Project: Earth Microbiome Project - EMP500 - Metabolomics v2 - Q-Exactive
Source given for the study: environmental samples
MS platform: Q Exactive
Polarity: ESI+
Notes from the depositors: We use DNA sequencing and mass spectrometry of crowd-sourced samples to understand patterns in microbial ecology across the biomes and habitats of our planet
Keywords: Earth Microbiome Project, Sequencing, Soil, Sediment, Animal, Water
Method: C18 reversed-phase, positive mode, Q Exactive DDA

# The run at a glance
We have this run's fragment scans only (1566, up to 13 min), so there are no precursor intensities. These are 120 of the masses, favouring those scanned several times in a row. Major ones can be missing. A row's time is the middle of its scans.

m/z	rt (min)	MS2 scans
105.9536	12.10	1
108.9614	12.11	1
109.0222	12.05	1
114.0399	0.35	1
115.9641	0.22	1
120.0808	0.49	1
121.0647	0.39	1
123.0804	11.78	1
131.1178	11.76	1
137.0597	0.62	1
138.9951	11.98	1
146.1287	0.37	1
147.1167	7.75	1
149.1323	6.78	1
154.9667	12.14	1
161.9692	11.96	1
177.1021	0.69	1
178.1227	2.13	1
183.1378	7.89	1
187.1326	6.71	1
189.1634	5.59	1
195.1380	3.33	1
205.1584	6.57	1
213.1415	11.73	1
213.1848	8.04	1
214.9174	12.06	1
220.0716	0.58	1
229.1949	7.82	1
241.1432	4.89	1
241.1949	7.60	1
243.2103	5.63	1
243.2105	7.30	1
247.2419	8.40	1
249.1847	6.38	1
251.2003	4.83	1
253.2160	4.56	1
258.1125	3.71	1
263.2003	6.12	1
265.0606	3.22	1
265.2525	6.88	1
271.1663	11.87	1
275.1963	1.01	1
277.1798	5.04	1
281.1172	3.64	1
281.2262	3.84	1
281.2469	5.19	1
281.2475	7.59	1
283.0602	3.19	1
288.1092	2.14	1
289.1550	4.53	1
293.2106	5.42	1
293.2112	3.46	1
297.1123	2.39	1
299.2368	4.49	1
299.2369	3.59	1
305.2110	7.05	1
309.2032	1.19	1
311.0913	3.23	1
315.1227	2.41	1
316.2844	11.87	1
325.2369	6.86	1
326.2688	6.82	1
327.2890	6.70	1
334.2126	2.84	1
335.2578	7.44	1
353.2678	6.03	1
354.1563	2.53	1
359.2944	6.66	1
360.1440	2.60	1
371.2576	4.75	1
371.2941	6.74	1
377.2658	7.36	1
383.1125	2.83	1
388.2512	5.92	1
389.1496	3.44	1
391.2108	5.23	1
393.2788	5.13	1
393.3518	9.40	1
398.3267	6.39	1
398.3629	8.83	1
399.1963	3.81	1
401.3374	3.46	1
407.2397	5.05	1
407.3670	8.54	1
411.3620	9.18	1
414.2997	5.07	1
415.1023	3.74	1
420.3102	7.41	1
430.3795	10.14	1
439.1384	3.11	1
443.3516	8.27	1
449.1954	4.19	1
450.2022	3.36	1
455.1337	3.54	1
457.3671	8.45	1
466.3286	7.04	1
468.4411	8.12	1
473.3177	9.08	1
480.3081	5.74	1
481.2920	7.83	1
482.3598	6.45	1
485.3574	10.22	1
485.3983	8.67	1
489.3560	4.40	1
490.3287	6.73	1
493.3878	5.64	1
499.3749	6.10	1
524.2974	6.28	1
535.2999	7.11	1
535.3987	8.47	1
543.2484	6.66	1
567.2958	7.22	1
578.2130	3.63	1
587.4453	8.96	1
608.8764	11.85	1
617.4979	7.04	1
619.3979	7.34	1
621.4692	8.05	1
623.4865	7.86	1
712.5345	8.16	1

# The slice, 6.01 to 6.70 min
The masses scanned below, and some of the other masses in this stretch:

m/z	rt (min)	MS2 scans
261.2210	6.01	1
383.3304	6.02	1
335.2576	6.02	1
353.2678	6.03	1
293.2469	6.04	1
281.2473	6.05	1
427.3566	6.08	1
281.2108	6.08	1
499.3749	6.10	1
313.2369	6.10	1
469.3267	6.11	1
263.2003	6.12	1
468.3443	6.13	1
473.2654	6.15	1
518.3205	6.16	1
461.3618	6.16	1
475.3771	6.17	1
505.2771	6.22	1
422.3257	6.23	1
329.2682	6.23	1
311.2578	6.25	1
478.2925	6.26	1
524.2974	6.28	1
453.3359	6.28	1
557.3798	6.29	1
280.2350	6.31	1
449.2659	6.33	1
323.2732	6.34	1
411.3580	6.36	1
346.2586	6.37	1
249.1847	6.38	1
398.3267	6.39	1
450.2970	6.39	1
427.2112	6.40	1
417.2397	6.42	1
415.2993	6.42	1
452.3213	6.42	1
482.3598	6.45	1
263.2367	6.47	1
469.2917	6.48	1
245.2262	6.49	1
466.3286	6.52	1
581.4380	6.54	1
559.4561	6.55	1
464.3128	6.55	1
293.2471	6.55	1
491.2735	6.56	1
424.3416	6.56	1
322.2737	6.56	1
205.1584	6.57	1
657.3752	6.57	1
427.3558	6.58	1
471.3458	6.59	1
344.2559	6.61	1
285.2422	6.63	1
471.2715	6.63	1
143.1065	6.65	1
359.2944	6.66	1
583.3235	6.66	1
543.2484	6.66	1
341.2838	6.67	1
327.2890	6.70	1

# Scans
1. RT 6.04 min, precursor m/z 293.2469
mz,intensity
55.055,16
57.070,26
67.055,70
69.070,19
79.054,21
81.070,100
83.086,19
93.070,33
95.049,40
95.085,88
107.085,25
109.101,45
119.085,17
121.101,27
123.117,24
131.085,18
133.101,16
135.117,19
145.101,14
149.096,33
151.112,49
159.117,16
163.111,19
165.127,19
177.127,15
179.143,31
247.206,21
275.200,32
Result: Tentatively the lipid FA 18:3 methyl ester (C19H32O2, [M+H]+). (p = 0.57).
Annotated peaks: m/z 247.206 C17H27O+ (loss of C2H6O); m/z 179.143 C12H19O+; m/z 177.127 C12H17O+; m/z 165.127 C11H17O+; m/z 163.111 C11H15O+; m/z 159.117 C12H15+; m/z 151.112 C10H15O+; m/z 149.096 C10H13O+; m/z 145.101 C11H13+; m/z 131.085 C10H11+; m/z 119.085 C9H11+; m/z 109.101 C8H13+; m/z 107.085 C8H11+; m/z 95.085 C7H11+; m/z 95.049 C6H7O+; m/z 93.070 C7H9+; m/z 83.086 C6H11+; m/z 81.070 C6H9+; m/z 79.054 C6H7+; m/z 69.070 C5H9+; m/z 67.055 C5H7+; m/z 57.070 C4H9+; m/z 55.055 C4H7+

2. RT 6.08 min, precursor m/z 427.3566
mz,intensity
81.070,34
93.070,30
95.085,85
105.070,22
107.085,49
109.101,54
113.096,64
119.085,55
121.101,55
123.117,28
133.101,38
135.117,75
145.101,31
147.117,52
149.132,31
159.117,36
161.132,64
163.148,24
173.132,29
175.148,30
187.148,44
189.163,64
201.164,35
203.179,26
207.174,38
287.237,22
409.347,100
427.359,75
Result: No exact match. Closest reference: 24-oxocholesterol (LMST01010133), CC(C)C(=O)CCC(C)C1CCC2C3CC=C4CC(O)CCC4(C)C3CCC12C ([M+H-H2O]+ 383.3308), shifted by +44.0262 (+C2H4O). Ion formula C29H47O2+. The formula is firmer than the structure.
Annotated peaks: m/z 427.359 precursor; m/z 409.347 C29H45O+ (loss of H2O); m/z 287.237 C20H31O+; m/z 207.174 C14H23O+; m/z 203.179 C15H23+; m/z 201.164 C15H21+; m/z 189.163 C14H21+; m/z 187.148 C14H19+; m/z 175.148 C13H19+; m/z 173.132 C13H17+; m/z 163.148 C12H19+; m/z 161.132 C12H17+; m/z 159.117 C12H15+; m/z 145.101 C11H13+; m/z 119.085 C9H11+; m/z 113.096 C7H13O+; m/z 109.101 C8H13+; m/z 107.085 C8H11+; m/z 105.070 C8H9+; m/z 95.085 C7H11+; m/z 93.070 C7H9+; m/z 81.070 C6H9+

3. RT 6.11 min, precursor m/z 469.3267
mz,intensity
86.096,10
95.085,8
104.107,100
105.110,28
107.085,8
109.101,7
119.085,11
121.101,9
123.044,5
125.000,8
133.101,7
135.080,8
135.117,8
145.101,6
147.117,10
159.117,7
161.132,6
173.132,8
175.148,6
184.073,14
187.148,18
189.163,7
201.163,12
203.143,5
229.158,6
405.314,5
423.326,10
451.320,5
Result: Best formula C25H44N2O6 as [M+H]+; not identified further.
Annotated peaks: m/z 229.158 C16H21O+; m/z 203.143 C14H19O+; m/z 201.163 C15H21+; m/z 189.163 C14H21+; m/z 187.148 C14H19+; m/z 175.148 C13H19+; m/z 173.132 C13H17+; m/z 161.132 C12H17+; m/z 159.117 C12H15+; m/z 145.101 C11H13+; m/z 135.080 C9H11O+; m/z 123.044 C7H7O2+; m/z 119.085 C9H11+; m/z 109.101 C8H13+; m/z 107.085 C8H11+; m/z 104.107 C5H14NO+; m/z 95.085 C7H11+; m/z 86.096 C5H12N+

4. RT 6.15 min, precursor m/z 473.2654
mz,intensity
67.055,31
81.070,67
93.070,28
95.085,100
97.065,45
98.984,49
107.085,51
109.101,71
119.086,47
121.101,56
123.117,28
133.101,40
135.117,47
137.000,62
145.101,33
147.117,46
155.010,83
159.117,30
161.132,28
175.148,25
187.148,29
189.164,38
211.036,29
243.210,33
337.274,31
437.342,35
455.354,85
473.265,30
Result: Fragments with one fitting formula: 161.132 C12H17+, 159.117 C12H15+, 145.101 C11H13+, 119.086 C9H11+, 109.101 C8H13+, 107.085 C8H11+, 97.065 C6H9O+, 95.085 C7H11+, 93.070 C7H9+, 81.070 C6H9+, 67.055 C5H7+.

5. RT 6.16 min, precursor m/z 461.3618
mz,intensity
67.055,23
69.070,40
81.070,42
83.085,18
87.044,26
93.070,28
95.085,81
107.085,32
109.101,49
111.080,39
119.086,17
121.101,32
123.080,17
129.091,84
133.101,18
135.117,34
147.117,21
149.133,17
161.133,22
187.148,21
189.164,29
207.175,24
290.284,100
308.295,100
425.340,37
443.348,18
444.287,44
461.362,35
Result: Fragments with one fitting formula: 161.133 C12H17+, 129.091 C7H13O2+, 123.080 C8H11O+, 119.086 C9H11+, 111.080 C7H11O+, 109.101 C8H13+, 107.085 C8H11+, 95.085 C7H11+, 93.070 C7H9+, 87.044 C4H7O2+, 83.085 C6H11+, 81.070 C6H9+, 69.070 C5H9+, 67.055 C5H7+.

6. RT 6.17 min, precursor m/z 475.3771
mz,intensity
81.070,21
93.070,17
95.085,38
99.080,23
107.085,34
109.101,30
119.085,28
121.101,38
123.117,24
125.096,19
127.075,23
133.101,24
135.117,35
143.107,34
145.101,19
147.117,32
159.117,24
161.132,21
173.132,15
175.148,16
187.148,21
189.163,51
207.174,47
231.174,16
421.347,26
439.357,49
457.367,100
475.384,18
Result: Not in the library, but it fragments like Panaxadiol (CC1(C)CCCC(C)(C2CCC3(C)C2C(O)CC2C4(C)CCC(O)C(C)(C)C4CCC23C)O1) offset by +13.9793 = +O -H2. Ion C30H51O4+, neutral C30H50O4. Suggests CH2 oxidized to a carbonyl. The link is tentative.
Annotated peaks: m/z 457.367 C30H49O3+ (loss of H2O); m/z 439.357 C30H47O2+ (loss of 2 H2O); m/z 421.347 C30H45O+ (loss of 3 H2O); m/z 231.174 C16H23O+; m/z 207.174 C14H23O+; m/z 189.163 C14H21+; m/z 187.148 C14H19+; m/z 175.148 C13H19+; m/z 173.132 C13H17+; m/z 161.132 C12H17+; m/z 159.117 C12H15+; m/z 145.101 C11H13+; m/z 119.085 C9H11+; m/z 109.101 C8H13+; m/z 107.085 C8H11+; m/z 99.080 C6H11O+; m/z 95.085 C7H11+; m/z 93.070 C7H9+; m/z 81.070 C6H9+

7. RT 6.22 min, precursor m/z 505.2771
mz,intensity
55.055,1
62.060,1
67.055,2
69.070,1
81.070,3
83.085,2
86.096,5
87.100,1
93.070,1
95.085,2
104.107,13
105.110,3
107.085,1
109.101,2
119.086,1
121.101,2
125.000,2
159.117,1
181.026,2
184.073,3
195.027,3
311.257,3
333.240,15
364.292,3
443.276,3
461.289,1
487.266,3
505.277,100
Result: Losses from the precursor: H2O to 487.266. Fragments with one fitting formula: 159.117 C12H15+, 119.086 C9H11+, 109.101 C8H13+, 107.085 C8H11+, 104.107 C5H14NO+, 95.085 C7H11+, 93.070 C7H9+, 86.096 C5H12N+, 83.085 C6H11+, 81.070 C6H9+, 69.070 C5H9+, 67.055 C5H7+, 62.060 C2H8NO+, 55.055 C4H7+. Often a marker: 104.107 (choline); isomers are possible.

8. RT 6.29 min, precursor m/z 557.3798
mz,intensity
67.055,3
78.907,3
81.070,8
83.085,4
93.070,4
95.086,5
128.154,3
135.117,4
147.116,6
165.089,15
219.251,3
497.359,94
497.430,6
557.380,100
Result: Ion formula probably C32H54NaO6+. (p = 0.66).
Annotated peaks: m/z 557.380 precursor; m/z 497.359 C30H50NaO4+ (loss of C2H4O2); m/z 165.089 C8H14NaO2+; m/z 95.086 C7H11+; m/z 93.070 C7H9+; m/z 83.085 C6H11+; m/z 81.070 C6H9+

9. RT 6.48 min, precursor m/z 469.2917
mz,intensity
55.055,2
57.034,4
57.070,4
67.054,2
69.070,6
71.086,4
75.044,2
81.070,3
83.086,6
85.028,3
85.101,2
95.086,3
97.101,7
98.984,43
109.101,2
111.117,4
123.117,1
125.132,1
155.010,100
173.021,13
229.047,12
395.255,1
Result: Lipid LPG O-16:1 (C22H45O8P, [M+H]+); chains and positions are not fixed. (p = 0.93).
Annotated peaks: m/z 229.047 C6H14O7P+; m/z 173.021 C3H10O6P+; m/z 155.010 C3H8O5P+; m/z 98.984 H4O4P+; m/z 97.101 C7H13+; m/z 83.086 C6H11+; m/z 69.070 C5H9+; m/z 57.034 C3H5O+

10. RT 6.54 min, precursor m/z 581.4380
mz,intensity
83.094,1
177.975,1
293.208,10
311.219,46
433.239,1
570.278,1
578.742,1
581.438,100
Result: Ion formula probably C32H62NaO7+. (p = 0.72).
Candidates for C32H62O7 [M+Na]+, with the chance of each: 0.16 CCCCCCCCOC1(C(C)OC(C)C2(OCCCCCCCC)CCC(COC)O2)CCC(COC)O1; 0.84 something else
Annotated peaks: m/z 581.438 precursor; m/z 311.219 C16H32NaO4+; m/z 293.208 C16H30NaO3+

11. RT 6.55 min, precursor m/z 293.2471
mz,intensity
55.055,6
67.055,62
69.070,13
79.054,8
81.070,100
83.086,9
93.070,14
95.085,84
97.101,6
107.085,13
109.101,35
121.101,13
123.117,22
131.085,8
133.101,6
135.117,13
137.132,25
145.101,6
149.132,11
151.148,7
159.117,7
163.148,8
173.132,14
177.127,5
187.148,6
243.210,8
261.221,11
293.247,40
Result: Tentatively the lipid FA 18:3 methyl ester (C19H32O2, [M+H]+). (p = 0.59).
Annotated peaks: m/z 293.247 precursor; m/z 261.221 C18H29O+ (loss of CH4O); m/z 243.210 C18H27+; m/z 177.127 C12H17O+; m/z 163.148 C12H19+; m/z 159.117 C12H15+; m/z 151.148 C11H19+; m/z 145.101 C11H13+; m/z 137.132 C10H17+; m/z 131.085 C10H11+; m/z 109.101 C8H13+; m/z 107.085 C8H11+; m/z 97.101 C7H13+; m/z 95.085 C7H11+; m/z 93.070 C7H9+; m/z 83.086 C6H11+; m/z 81.070 C6H9+; m/z 79.054 C6H7+; m/z 69.070 C5H9+; m/z 67.055 C5H7+; m/z 55.055 C4H7+

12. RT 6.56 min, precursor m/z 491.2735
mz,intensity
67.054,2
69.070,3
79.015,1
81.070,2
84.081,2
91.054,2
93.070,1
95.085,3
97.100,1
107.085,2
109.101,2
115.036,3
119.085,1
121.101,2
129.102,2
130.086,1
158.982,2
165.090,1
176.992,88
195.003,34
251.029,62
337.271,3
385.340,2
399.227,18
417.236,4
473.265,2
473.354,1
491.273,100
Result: Comes out with scan 9, and the two masses fit one molecule, C22H45O8P, as [M+H]+ there and [M+Na]+ here. Tentatively the lipid LPG O-16:1 (C22H45O8P, [M+Na]+). (p = 0.69).
Annotated peaks: m/z 491.273 precursor; m/z 399.227 C19H37NaO5P+ (loss of C3H8O3); m/z 251.029 C6H13NaO7P+; m/z 195.003 C3H9NaO6P+; m/z 176.992 C3H7NaO5P+

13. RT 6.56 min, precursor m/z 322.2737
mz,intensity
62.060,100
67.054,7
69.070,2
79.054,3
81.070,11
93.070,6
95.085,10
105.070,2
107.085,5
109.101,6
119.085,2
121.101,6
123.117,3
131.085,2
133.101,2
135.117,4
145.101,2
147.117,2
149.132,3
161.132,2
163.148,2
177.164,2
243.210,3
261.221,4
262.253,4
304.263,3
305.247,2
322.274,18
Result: Tentatively the lipid NAE 18:3 (C20H35NO2, [M+H]+). (p = 0.98).
Annotated peaks: m/z 322.274 precursor; m/z 261.221 C18H29O+ (loss of C2H7NO); m/z 109.101 C8H13+; m/z 107.085 C8H11+; m/z 95.085 C7H11+; m/z 93.070 C7H9+; m/z 81.070 C6H9+; m/z 67.054 C5H7+; m/z 62.060 C2H8NO+

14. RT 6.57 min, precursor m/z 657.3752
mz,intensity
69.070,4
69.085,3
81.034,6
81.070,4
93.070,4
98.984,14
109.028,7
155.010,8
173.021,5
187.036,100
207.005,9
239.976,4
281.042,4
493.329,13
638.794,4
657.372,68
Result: Fragments with one fitting formula: 109.028 C6H5O2+, 81.034 C5H5O+. Tentative formulas, best first: C34H58O10P+ 0.47; C39H54NaO7+ 0.16.

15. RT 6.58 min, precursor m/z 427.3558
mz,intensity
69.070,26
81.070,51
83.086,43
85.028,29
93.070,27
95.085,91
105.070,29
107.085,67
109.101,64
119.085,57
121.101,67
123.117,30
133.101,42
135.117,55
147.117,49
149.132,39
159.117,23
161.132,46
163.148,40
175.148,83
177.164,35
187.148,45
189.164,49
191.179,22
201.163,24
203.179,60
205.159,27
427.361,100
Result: Tentative formulas, best first: C29H47O2+ 0.69. Under C29H47O2+: assigned ions: 205.159 C14H21O+, 203.179 C15H23+, 201.163 C15H21+, 191.179 C14H23+, 189.164 C14H21+, 187.148 C14H19+, 177.164 C13H21+, 175.148 C13H19+, 163.148 C12H19+, 161.132 C12H17+, 159.117 C12H15+, 119.085 C9H11+, 109.101 C8H13+, 107.085 C8H11+, 105.070 C8H9+, 95.085 C7H11+, 93.070 C7H9+, 85.028 C4H5O2+, 83.086 C6H11+, 81.070 C6H9+, 69.070 C5H9+.

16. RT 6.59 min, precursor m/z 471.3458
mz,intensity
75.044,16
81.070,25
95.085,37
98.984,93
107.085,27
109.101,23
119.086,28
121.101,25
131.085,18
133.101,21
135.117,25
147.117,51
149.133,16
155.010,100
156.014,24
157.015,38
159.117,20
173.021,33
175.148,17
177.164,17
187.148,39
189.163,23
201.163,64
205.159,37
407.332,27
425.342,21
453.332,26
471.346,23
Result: The ion is C30H47O4+. (p = 0.99). Likely class: Prenol lipids.
Candidates, with the chance of each: 0.07 euscaphic acid, CC1CCC2(C(=O)O)CCC3(C)C(=CCC4C5(C)CC(O)C(O)C(C)(C)C5CCC43C)C2C1(C)O as [M+H-H2O]+; 0.04 Asiatic Acid, CC1CCC2(C(=O)O)CCC3(C)C(=CCC4C5(C)CC(O)C(O)C(C)(CO)C5CCC43C)C2C1C as [M+H-H2O]+; 0.03 enoxolone, CC1(C(=O)O)CCC2(C)CCC3(C)C(=CC(=O)C4C5(C)CCC(O)C(C)(C)C5CCC43C)C2C1 as [M+H]+; 0.86 something else
Annotated peaks: m/z 471.346 precursor; m/z 425.342 C29H45O2+ (loss of CH2O2); m/z 407.332 C29H43O+ (loss of CH2O2 + H2O); m/z 205.159 C14H21O+; m/z 201.163 C15H21+; m/z 189.163 C14H21+; m/z 187.148 C14H19+; m/z 177.164 C13H21+; m/z 175.148 C13H19+; m/z 159.117 C12H15+; m/z 131.085 C10H11+; m/z 119.086 C9H11+; m/z 109.101 C8H13+; m/z 107.085 C8H11+; m/z 95.085 C7H11+; m/z 81.070 C6H9+; m/z 75.044 C3H7O2+

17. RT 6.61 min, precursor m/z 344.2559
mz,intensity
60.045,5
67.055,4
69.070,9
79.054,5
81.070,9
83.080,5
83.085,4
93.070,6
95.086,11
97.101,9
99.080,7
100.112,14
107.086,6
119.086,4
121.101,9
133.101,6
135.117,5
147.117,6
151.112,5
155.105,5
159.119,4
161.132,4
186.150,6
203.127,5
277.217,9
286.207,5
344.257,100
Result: Comes out with scan 13, and together they fit one molecule, C20H35NO2, as [M+H]+ there and [M+Na]+ here. Tentatively the lipid NAE 18:3 (C20H35NO2, [M+Na]+). This ion alone may not settle the call. (p = 0.51).
Annotated peaks: m/z 344.257 precursor; m/z 277.217 C18H29O2+ (loss of C2H6NNa); m/z 161.132 C12H17+; m/z 155.105 C7H16NaO2+; m/z 151.112 C10H15O+; m/z 119.086 C9H11+; m/z 107.086 C8H11+; m/z 100.112 C6H14N+; m/z 99.080 C6H11O+; m/z 97.101 C7H13+; m/z 95.086 C7H11+; m/z 93.070 C7H9+; m/z 83.085 C6H11+; m/z 81.070 C6H9+; m/z 79.054 C6H7+; m/z 69.070 C5H9+; m/z 67.055 C5H7+; m/z 60.045 C2H6NO+

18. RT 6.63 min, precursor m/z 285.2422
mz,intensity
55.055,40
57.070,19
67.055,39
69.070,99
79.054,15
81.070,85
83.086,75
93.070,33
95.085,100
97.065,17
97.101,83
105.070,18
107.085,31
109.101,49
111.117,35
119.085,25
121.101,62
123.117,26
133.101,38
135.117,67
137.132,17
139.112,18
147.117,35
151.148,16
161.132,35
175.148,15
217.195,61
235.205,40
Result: The ion is C17H33O3+. (p = 1.00). Likely class: Fatty Acyls.
Annotated peaks: m/z 235.205 C16H27O+; m/z 217.195 C16H25+; m/z 151.148 C11H19+; m/z 139.112 C9H15O+; m/z 137.132 C10H17+; m/z 119.085 C9H11+; m/z 111.117 C8H15+; m/z 109.101 C8H13+; m/z 107.085 C8H11+; m/z 105.070 C8H9+; m/z 97.101 C7H13+; m/z 97.065 C6H9O+; m/z 95.085 C7H11+; m/z 93.070 C7H9+; m/z 83.086 C6H11+; m/z 81.070 C6H9+; m/z 79.054 C6H7+; m/z 69.070 C5H9+; m/z 67.055 C5H7+; m/z 57.070 C4H9+; m/z 55.055 C4H7+

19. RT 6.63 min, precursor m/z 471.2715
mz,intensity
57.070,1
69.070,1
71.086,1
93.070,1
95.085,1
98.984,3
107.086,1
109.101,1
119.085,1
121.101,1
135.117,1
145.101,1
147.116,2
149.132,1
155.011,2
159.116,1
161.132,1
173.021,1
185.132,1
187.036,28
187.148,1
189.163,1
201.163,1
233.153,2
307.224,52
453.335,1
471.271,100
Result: Ion C26H40NaO6+, likely [M+Na]+ of C26H40O6; structure open. (p = 0.72).
Annotated peaks: m/z 471.271 precursor; m/z 307.224 C17H32NaO3+; m/z 187.036 C9H8NaO3+

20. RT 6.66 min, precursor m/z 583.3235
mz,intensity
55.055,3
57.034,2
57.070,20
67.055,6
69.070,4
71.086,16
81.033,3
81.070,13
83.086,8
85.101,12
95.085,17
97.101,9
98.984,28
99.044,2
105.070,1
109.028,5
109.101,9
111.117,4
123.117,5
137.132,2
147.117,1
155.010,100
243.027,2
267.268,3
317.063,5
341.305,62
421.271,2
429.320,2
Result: Likely the lipid LPI 18:0 (C27H53O12P, [M+H-H2O]+). (p = 0.85).
Annotated peaks: m/z 341.305 C21H41O3+; m/z 317.063 C9H18O10P+; m/z 155.010 C3H8O5P+; m/z 109.101 C8H13+; m/z 109.028 C6H5O2+; m/z 98.984 H4O4P+; m/z 97.101 C7H13+; m/z 95.085 C7H11+; m/z 85.101 C6H13+; m/z 83.086 C6H11+; m/z 81.070 C6H9+; m/z 71.086 C5H11+; m/z 69.070 C5H9+; m/z 67.055 C5H7+; m/z 57.070 C4H9+

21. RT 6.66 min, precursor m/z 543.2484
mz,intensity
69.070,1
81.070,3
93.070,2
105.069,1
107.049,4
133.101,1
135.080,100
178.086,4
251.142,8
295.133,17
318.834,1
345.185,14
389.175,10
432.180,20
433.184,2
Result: Ion C32H35N2O6+, likely [M+NH4]+ of C32H31NO6; structure open. (p = 0.86).
Candidates for C32H31NO6 [M+NH4]+, with the chance of each: 0.17 CC(C)(c1ccc(O)cc1)c1ccc(OC(=O)Oc2ccc(C(C)(C)c3ccc(OC(N)=O)cc3)cc2)cc1 (in silico); 0.83 something else
Annotated peaks: m/z 432.180 C26H26NO5+; m/z 389.175 C25H25O4+; m/z 345.185 C24H25O2+; m/z 295.133 C19H19O3+; m/z 251.142 C18H19O+; m/z 178.086 C10H12NO2+; m/z 135.080 C9H11O+

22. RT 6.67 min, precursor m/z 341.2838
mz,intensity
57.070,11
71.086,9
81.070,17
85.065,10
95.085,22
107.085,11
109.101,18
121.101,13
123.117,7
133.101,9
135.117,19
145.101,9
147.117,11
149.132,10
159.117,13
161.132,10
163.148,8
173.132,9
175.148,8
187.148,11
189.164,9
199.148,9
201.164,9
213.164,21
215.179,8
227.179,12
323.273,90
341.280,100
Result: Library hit: Lithocholic acid; C24H40O3; [M+H-2H2O]+; O=C(O)CCC(C)C1CCC2C3CCC4CC(O)CCC4(C)C3CCC12C.
Annotated peaks: m/z 341.280 precursor; m/z 323.273 C24H35+ (loss of H2O); m/z 227.179 C17H23+; m/z 215.179 C16H23+; m/z 213.164 C16H21+; m/z 201.164 C15H21+; m/z 199.148 C15H19+; m/z 189.164 C14H21+; m/z 187.148 C14H19+; m/z 175.148 C13H19+; m/z 173.132 C13H17+; m/z 163.148 C12H19+; m/z 161.132 C12H17+; m/z 159.117 C12H15+; m/z 145.101 C11H13+; m/z 109.101 C8H13+; m/z 107.085 C8H11+; m/z 95.085 C7H11+; m/z 85.065 C5H9O+; m/z 81.070 C6H9+

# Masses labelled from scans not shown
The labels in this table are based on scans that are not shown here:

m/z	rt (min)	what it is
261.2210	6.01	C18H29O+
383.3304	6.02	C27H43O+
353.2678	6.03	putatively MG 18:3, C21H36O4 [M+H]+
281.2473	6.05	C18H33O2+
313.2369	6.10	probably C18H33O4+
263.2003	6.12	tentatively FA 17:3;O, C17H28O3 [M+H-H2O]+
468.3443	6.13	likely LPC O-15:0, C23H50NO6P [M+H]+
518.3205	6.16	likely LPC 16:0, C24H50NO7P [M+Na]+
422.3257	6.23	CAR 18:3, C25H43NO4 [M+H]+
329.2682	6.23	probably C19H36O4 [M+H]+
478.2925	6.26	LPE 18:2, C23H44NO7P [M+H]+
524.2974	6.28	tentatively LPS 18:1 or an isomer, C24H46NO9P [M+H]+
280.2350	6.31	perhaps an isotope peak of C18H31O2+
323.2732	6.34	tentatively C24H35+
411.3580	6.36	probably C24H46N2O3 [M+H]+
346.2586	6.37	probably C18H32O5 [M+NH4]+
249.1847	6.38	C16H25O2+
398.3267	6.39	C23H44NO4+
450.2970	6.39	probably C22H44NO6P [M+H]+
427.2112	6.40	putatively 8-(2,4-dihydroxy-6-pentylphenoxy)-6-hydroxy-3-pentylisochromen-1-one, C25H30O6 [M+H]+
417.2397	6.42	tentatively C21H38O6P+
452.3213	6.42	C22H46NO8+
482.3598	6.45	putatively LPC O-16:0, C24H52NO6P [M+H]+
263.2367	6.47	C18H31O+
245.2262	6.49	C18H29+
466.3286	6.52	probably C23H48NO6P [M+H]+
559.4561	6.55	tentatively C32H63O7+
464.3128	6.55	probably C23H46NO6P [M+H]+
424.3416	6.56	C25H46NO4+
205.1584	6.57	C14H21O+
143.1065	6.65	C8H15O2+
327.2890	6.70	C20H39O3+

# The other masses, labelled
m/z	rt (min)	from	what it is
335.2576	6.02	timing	probably [M+H-H2O]+ of the molecule that gives 353.2678 (putatively MG 18:3)
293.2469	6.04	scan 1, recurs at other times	tentatively FA 18:3 methyl ester, C19H32O2 [M+H]+ (perhaps background, or a peak's tail)
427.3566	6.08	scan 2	C29H47O2+
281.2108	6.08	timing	probably [M+H]+ of the molecule that gives 263.2003 (tentatively FA 17:3;O)
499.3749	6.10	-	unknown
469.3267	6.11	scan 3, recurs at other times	probably C25H44N2O6 [M+H]+ (perhaps background, or a peak's tail)
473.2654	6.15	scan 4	unknown
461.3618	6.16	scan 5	unknown
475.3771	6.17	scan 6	C30H51O4+
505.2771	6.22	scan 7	unknown
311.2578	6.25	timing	probably [M+H-H2O]+ of the molecule that gives 329.2682 (C19H36O4)
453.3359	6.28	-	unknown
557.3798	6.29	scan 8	tentatively C32H54NaO6+
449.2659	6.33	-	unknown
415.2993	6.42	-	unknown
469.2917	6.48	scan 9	LPG O-16:1, C22H45O8P [M+H]+
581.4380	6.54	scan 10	tentatively C32H62NaO7+
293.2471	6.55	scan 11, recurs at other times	tentatively FA 18:3 methyl ester, C19H32O2 [M+H]+ (perhaps background, or a peak's tail)
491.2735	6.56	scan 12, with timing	probably [M+Na]+ of the molecule that gives 469.2917 (LPG O-16:1)
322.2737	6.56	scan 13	tentatively NAE 18:3, C20H35NO2 [M+H]+
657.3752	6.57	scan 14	unknown
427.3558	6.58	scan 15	unknown
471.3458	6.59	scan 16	C30H47O4+
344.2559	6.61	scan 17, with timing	probably [M+Na]+ of the molecule that gives 322.2737 (tentatively NAE 18:3)
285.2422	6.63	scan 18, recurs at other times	C17H33O3+ (perhaps background, or a peak's tail)
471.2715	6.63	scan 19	probably C26H40O6 [M+Na]+
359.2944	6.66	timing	probably [M+H-H2O]+ of the molecule that gives 341.2838 (putatively Lithocholic acid)
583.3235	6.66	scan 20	likely LPI 18:0, C27H53O12P [M+H-H2O]+
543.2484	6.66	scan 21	probably C32H31NO6 [M+NH4]+
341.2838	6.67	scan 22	putatively Lithocholic acid, C24H40O3 [M+H-2H2O]+

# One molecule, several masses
- At 6.03 min, 2 masses probably come from one molecule, putatively MG 18:3 (C21H36O4): 353.2678 [M+H]+ and 335.2576 [M+H-H2O]+.
- At 6.12 min, 2 masses probably come from one molecule, tentatively FA 17:3;O (C17H28O3): 263.2003 [M+H-H2O]+ and 281.2108 [M+H]+.
- At 6.23 min, 2 masses probably come from one molecule, C19H36O4: 329.2682 [M+H]+ and 311.2578 [M+H-H2O]+.
- At 6.48 min, 2 masses probably come from one molecule, LPG O-16:1 (C22H45O8P): 469.2917 [M+H]+ and 491.2735 [M+Na]+.
- At 6.56 min, 2 masses probably come from one molecule, tentatively NAE 18:3 (C20H35NO2): 322.2737 [M+H]+ and 344.2559 [M+Na]+.
- At 6.67 min, 2 masses probably come from one molecule, putatively Lithocholic acid (C24H40O3): 341.2838 [M+H-2H2O]+ and 359.2944 [M+H-H2O]+.